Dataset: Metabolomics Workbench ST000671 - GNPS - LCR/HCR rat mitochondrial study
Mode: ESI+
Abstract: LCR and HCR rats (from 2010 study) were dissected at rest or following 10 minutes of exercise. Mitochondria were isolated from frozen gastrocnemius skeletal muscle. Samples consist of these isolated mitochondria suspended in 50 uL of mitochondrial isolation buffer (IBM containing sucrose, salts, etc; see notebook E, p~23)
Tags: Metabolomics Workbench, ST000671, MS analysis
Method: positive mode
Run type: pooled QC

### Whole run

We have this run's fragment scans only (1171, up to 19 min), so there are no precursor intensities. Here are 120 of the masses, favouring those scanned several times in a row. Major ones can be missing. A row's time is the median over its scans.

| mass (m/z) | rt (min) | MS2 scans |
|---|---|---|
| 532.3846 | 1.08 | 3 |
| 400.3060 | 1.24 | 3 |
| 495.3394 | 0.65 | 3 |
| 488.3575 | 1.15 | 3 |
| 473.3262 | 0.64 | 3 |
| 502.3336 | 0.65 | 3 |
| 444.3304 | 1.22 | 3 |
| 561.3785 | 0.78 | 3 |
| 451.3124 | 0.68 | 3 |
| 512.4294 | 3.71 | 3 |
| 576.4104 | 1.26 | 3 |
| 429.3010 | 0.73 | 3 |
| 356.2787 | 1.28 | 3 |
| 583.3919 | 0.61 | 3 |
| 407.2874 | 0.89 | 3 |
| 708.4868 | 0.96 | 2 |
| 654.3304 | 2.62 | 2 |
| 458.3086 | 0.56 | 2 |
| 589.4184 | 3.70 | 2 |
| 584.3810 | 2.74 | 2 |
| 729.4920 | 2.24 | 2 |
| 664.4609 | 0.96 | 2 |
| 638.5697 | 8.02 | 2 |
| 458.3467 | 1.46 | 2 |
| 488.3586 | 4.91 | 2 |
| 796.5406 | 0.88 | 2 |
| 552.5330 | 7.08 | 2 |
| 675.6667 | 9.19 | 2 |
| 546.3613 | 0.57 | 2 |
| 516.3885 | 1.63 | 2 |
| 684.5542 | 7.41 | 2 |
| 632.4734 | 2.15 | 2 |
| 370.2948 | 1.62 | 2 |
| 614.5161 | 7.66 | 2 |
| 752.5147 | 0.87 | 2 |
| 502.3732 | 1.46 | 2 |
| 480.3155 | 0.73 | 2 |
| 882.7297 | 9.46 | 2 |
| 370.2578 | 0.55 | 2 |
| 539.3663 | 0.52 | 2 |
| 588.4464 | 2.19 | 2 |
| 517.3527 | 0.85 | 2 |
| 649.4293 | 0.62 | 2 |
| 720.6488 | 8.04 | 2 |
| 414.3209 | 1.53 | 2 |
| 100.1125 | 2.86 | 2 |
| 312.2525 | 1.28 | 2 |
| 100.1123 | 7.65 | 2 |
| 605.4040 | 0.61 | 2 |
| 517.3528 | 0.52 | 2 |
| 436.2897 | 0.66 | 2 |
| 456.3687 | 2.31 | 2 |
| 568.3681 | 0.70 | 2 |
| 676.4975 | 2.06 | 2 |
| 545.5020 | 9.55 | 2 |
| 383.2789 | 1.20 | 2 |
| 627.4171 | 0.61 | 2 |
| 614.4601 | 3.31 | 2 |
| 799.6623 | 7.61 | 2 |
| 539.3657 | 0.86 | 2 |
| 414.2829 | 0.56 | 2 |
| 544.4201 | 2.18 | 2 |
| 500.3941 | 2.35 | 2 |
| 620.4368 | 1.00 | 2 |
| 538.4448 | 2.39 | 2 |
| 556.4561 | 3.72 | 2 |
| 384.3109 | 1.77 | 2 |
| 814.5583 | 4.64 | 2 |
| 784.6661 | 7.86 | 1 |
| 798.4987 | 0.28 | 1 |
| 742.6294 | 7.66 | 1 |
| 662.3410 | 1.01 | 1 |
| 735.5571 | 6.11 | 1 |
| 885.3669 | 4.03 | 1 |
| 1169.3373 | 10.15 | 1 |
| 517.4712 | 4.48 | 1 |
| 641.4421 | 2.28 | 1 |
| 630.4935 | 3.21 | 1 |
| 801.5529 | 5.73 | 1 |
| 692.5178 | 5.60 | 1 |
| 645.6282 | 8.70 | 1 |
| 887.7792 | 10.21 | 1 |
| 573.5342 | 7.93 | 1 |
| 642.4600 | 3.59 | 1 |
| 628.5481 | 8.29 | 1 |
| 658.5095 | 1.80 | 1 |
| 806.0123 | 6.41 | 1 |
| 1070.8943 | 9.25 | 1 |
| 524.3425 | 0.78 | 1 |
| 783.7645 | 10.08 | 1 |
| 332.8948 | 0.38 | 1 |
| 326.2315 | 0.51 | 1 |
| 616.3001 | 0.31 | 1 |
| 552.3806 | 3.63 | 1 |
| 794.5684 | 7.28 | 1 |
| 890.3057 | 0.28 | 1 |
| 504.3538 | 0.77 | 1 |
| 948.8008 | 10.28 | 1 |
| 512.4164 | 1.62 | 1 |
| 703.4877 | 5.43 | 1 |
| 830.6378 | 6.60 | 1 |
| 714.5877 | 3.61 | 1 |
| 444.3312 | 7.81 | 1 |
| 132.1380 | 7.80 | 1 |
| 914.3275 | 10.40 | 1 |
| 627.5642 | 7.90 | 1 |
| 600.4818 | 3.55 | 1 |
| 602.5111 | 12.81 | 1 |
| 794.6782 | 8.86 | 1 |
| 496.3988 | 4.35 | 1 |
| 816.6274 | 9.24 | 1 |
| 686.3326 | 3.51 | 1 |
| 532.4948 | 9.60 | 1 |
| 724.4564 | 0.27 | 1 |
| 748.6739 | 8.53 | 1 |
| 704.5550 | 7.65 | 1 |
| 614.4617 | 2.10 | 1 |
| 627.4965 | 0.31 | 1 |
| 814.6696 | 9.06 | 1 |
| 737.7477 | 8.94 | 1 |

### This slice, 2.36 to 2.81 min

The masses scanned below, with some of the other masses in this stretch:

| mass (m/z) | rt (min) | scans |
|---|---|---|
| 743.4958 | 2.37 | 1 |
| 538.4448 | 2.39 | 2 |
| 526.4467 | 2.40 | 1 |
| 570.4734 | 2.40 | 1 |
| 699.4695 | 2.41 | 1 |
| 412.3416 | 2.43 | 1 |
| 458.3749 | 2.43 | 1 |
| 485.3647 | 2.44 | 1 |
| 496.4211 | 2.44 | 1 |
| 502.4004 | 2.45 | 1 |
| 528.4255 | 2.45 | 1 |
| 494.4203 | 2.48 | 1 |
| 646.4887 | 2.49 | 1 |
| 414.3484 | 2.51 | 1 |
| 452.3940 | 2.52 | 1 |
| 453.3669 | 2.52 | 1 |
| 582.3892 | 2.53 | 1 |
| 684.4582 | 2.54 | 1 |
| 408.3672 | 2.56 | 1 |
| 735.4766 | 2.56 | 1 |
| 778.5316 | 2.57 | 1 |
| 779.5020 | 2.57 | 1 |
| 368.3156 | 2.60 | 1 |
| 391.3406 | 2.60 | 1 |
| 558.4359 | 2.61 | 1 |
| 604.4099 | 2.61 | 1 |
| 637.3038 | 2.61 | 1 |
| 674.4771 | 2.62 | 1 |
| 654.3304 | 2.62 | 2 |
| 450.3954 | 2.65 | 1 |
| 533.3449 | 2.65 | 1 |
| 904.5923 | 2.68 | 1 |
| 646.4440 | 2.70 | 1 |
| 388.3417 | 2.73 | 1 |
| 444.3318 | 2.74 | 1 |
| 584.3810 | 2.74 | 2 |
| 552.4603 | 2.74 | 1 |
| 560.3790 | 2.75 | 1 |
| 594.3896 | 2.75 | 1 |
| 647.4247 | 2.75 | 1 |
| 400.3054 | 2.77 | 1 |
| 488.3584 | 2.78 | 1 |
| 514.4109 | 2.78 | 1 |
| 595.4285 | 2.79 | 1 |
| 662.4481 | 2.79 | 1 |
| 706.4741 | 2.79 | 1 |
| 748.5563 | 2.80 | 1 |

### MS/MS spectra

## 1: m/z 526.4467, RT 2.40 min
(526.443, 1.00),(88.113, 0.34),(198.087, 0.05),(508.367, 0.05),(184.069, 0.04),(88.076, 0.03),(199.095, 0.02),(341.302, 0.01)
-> Fragments with one fitting formula: 88.113 C5H14N+, 88.076 C4H10NO+. No formula scored well. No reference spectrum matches.

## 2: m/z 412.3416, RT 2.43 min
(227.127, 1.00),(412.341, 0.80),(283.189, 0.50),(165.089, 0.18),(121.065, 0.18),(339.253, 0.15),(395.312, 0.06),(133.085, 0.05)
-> The ion is C24H46NO4+.
Annotated peaks: 121.065 C8H9O+; 227.127 C12H19O4+; 283.189 C16H27O4+; 339.253 C20H35O4+ (loss of C4H11N); 412.341 C24H46NO4+ (precursor)

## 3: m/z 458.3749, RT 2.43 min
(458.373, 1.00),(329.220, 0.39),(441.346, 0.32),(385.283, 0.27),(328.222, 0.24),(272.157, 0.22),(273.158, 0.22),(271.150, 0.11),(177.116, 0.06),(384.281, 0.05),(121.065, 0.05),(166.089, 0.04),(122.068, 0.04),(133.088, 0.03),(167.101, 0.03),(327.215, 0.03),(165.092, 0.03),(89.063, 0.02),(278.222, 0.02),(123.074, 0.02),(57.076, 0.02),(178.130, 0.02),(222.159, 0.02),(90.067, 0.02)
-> Best ion formula, uncertain: C26H50NO5+. What was isolated is the M+2 isotope of that ion.

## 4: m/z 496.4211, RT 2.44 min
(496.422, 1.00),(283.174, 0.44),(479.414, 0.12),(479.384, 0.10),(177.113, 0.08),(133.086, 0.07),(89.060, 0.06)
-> Likely formula C26H54O7 ([M+NH4]+, ion C26H58NO7+).
Annotated peaks: 283.174 C12H27O7+; 496.422 C26H58NO7+ (precursor)

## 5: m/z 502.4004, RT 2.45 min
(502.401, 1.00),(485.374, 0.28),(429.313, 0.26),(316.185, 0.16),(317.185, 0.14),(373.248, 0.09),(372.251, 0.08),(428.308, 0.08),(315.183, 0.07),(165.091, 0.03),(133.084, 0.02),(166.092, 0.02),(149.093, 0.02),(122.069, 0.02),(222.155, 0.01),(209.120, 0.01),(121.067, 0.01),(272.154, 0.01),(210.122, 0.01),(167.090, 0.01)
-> Best ion formula, uncertain: C28H54NO6+. What was isolated is the M+2 isotope of that ion.

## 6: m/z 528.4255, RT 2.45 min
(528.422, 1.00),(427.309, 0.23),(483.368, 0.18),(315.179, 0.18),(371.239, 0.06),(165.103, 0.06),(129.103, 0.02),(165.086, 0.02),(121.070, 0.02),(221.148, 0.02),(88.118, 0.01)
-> Mass differences fit C2H7N to 483.368. Tentative formulas, best first: C30H58NO6+ 0.57. Assuming C30H58NO6+: fragments: 483.368 C28H51O6+, 427.309 C24H43O6+, 315.179 C16H27O6+. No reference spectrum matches.

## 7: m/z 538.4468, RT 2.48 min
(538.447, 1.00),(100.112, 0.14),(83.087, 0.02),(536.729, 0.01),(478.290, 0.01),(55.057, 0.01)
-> Fragments with one fitting formula: 100.112 C6H14N+. Tentative formulas, best first: C32H60NO5+ 0.17. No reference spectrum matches.

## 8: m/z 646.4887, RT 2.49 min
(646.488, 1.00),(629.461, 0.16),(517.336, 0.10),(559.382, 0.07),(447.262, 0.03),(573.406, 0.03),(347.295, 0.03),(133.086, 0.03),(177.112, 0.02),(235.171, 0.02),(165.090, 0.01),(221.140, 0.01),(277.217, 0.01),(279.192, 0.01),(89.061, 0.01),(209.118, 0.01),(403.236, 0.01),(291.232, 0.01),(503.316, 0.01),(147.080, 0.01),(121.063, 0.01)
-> Likely formula C35H64O9 ([M+NH4]+, ion C35H68NO9+).
Annotated peaks: 147.080 C10H11O+; 165.090 C10H13O2+; 209.118 C12H17O3+; 235.171 C15H23O2+; 277.217 C18H29O2+; 291.232 C19H31O2+; 347.295 C23H39O2+; 403.236 C20H35O8+; 447.262 C22H39O9+; 517.336 C27H49O9+; 559.382 C30H55O9+ (loss of C5H13N); 629.461 C35H65O9+ (loss of NH3); 646.488 C35H68NO9+ (precursor)

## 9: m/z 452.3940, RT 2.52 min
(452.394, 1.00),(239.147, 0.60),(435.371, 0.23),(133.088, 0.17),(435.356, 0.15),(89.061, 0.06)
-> Best ion formula, uncertain: C24H54NO6+.

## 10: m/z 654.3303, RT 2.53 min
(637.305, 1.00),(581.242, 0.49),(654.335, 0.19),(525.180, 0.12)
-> Best ion formula, uncertain: C33H54NO8P2+.
Annotated peaks: 525.180 C25H35O8P2+; 581.242 C29H43O8P2+ (loss of C4H11N); 637.305 C33H51O8P2+ (loss of NH3); 654.335 C33H54NO8P2+ (precursor)
Ranked candidates for C33H50O8P2 [M+NH4]+: CC(C)(C)c1ccc(OP2(=O)OCC3(CO2)COP(=O)(Oc2ccc(C(C)(C)C)cc2C(C)(C)C)OC3)c(C(C)(C)C)c1 0.43; not listed 0.57

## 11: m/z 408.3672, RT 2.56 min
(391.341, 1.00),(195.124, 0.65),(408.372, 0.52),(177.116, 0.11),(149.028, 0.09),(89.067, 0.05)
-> Likely formula C22H46O5 ([M+NH4]+, ion C22H50NO5+). Class: Organooxygen compounds.
Annotated peaks: 195.124 C8H19O5+; 391.341 C22H47O5+ (loss of NH3); 408.372 C22H50NO5+ (precursor)
Ranked candidates for C22H46O5 [M+NH4]+: 2-[2-[2-(2-tetradecoxyethoxy)ethoxy]ethoxy]ethanol, CCCCCCCCCCCCCCOCCOCCOCCOCCO 0.50; not listed 0.50

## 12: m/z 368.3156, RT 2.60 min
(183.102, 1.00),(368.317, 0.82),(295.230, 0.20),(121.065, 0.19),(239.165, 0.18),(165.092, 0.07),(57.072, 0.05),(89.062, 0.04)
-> Likely formula C22H38O3 ([M+NH4]+, ion C22H42NO3+).
Annotated peaks: 121.065 C8H9O+; 183.102 C10H15O3+; 239.165 C14H23O3+; 368.317 C22H42NO3+ (precursor)

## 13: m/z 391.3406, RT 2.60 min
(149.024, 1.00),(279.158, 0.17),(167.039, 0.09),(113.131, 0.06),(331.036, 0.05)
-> Comes out with scan 11, and together they fit one molecule, C22H46O5, as [M+NH4]+ there and [M+H]+ here. That would make the ion C22H47O5+.

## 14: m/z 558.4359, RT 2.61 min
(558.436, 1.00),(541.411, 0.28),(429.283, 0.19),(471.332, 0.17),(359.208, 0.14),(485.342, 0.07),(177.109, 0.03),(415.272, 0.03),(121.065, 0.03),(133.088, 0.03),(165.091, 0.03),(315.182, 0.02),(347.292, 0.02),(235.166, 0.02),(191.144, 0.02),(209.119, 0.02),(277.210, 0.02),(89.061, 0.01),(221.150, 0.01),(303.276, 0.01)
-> Likely formula C31H56O7 ([M+NH4]+, ion C31H60NO7+).
Annotated peaks: 121.065 C8H9O+; 165.091 C10H13O2+; 191.144 C13H19O+; 315.182 C16H27O6+; 359.208 C18H31O7+; 415.272 C22H39O7+; 429.283 C23H41O7+; 471.332 C26H47O7+ (loss of C5H13N); 541.411 C31H57O7+ (loss of NH3); 558.436 C31H60NO7+ (precursor)

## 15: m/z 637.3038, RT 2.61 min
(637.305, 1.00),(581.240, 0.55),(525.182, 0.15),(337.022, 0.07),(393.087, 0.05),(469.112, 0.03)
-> Best ion formula, uncertain: C33H51O8P2+. This ion alone may not settle the call.
Annotated peaks: 393.087 C15H23O8P2+; 525.182 C25H35O8P2+; 581.240 C29H43O8P2+ (loss of C4H8); 637.305 C33H51O8P2+ (precursor)

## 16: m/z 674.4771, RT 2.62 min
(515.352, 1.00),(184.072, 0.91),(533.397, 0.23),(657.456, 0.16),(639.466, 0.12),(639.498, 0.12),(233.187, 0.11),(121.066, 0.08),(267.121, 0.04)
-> Mass differences fit NH3 to 657.456. Fragments with one fitting formula: 121.066 C8H9O+. No formula scored well. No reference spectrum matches.

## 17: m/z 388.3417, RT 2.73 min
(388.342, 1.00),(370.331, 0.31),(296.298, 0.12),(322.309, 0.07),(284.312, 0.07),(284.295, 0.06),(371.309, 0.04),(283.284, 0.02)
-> Likely formula C22H45NO4 ([M+H]+, ion C22H46NO4+).
Annotated peaks: 284.295 C18H38NO+; 322.309 C21H40NO+; 370.331 C22H44NO3+ (loss of H2O); 388.342 C22H46NO4+ (precursor)

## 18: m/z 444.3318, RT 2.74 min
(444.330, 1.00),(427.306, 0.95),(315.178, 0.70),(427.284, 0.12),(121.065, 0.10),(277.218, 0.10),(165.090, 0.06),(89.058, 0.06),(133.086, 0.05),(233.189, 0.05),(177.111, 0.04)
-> Tentatively CC(C)(C)CC(C)(C)c1ccc(OCCOCCOCCOCCOCCO)cc1 or a related isomer (C24H42O6, [M+NH4]+).
Annotated peaks: 121.065 C8H9O+; 165.090 C10H13O2+; 233.189 C16H25O+; 315.178 C16H27O6+; 427.306 C24H43O6+ (loss of NH3); 444.330 C24H46NO6+ (precursor)
Ranked candidates for C24H42O6 [M+NH4]+: CC(C)(C)CC(C)(C)c1ccc(OCCOCCOCCOCCOCCO)cc1 0.45; not listed 0.55

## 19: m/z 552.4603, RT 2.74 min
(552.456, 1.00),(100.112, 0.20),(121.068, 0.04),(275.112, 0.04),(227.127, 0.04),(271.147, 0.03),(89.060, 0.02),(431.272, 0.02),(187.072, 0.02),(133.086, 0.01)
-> Fragments with one fitting formula: 100.112 C6H14N+, 89.060 C4H9O2+. No formula scored well. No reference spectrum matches.

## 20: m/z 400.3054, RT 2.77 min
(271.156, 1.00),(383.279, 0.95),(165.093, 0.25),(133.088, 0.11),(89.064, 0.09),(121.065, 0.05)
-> Best ion formula, uncertain: C22H42NO5+. This spectrum alone may not be enough to confirm it.

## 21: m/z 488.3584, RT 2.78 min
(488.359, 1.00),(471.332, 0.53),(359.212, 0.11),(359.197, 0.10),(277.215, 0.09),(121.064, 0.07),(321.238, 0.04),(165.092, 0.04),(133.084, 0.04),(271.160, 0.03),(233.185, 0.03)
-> Mass differences fit NH3 to 471.332. No formula scored well. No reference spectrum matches.

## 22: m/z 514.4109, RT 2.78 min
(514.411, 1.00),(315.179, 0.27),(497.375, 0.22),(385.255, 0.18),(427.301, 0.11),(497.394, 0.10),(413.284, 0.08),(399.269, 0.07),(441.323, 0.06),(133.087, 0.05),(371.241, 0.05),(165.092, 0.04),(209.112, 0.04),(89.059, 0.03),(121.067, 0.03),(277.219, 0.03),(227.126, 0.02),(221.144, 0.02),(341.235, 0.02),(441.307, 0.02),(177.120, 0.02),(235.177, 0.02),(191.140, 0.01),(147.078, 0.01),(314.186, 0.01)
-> Best ion formula, uncertain: C29H56NO6+. This scan alone may not settle the call.

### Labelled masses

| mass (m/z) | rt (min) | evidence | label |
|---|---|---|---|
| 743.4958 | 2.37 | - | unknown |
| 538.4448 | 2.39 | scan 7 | unknown |
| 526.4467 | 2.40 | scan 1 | unknown |
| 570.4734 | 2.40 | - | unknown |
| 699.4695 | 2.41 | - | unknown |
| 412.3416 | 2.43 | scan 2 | C24H46NO4+, in a PEG-type series, so probably a contaminant |
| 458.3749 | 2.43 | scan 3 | perhaps an isotope peak of C26H50NO5+ |
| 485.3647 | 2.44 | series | probably a PEG-type polymer or detergent, one of a series with steps of C2H4O |
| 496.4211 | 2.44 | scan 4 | probably C26H54O7 [M+NH4]+ |
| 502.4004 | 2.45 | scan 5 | perhaps an isotope peak of C28H54NO6+ |
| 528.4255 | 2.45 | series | probably a PEG-type polymer or detergent, one of a series with steps of C2H4O |
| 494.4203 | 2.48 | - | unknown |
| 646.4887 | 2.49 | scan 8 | probably C35H64O9 [M+NH4]+, in a PEG-type series, so probably a contaminant |
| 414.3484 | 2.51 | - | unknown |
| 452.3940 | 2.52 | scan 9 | tentatively C24H54NO6+ |
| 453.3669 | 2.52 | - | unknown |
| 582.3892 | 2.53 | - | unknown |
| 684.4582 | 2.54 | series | probably a PEG-type polymer or detergent, one of a series with steps of C2H4O |
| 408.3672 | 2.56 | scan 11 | probably C22H46O5 [M+NH4]+ |
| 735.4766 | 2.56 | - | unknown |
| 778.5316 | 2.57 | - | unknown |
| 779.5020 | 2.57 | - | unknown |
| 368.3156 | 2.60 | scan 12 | probably C22H38O3 [M+NH4]+, in a PEG-type series, so probably a contaminant |
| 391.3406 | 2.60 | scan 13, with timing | probably [M+H]+ of the molecule that gives 408.3672 (C22H46O5) |
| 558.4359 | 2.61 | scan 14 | probably C31H56O7 [M+NH4]+, in a PEG-type series, so probably a contaminant |
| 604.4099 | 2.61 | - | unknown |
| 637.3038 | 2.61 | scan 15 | tentatively C33H51O8P2+ |
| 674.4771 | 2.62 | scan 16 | unknown |
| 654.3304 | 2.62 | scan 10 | tentatively C33H54NO8P2+ |
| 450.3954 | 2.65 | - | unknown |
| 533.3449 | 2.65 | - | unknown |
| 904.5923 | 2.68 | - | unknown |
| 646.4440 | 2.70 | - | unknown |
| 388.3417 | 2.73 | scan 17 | probably C22H45NO4 [M+H]+ |
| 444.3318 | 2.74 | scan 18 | tentatively CC(C)(C)CC(C)(C)c1ccc(OCCOCCOCCOCCOCCO)cc1 or an isomer, C24H42O6 [M+NH4]+, usually a lab contaminant |
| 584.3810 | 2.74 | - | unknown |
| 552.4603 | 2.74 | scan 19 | unknown |
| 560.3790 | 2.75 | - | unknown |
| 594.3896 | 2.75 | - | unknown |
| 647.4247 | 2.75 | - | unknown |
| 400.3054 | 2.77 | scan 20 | tentatively C22H42NO5+ |
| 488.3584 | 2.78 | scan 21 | unknown |
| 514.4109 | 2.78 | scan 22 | tentatively C29H56NO6+, in a PEG-type series, so probably a contaminant |
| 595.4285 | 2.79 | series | probably a PEG-type polymer or detergent, one of a series with steps of C2H4O |
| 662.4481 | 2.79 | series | probably a PEG-type polymer or detergent, one of a series with steps of C2H4O |
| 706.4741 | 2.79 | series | probably a PEG-type polymer or detergent, one of a series with steps of C2H4O |
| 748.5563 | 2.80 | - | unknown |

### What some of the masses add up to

- At 2.56 min, 2 masses probably come from one molecule, C22H46O5: 408.3672 [M+NH4]+ and 391.3406 [M+H]+.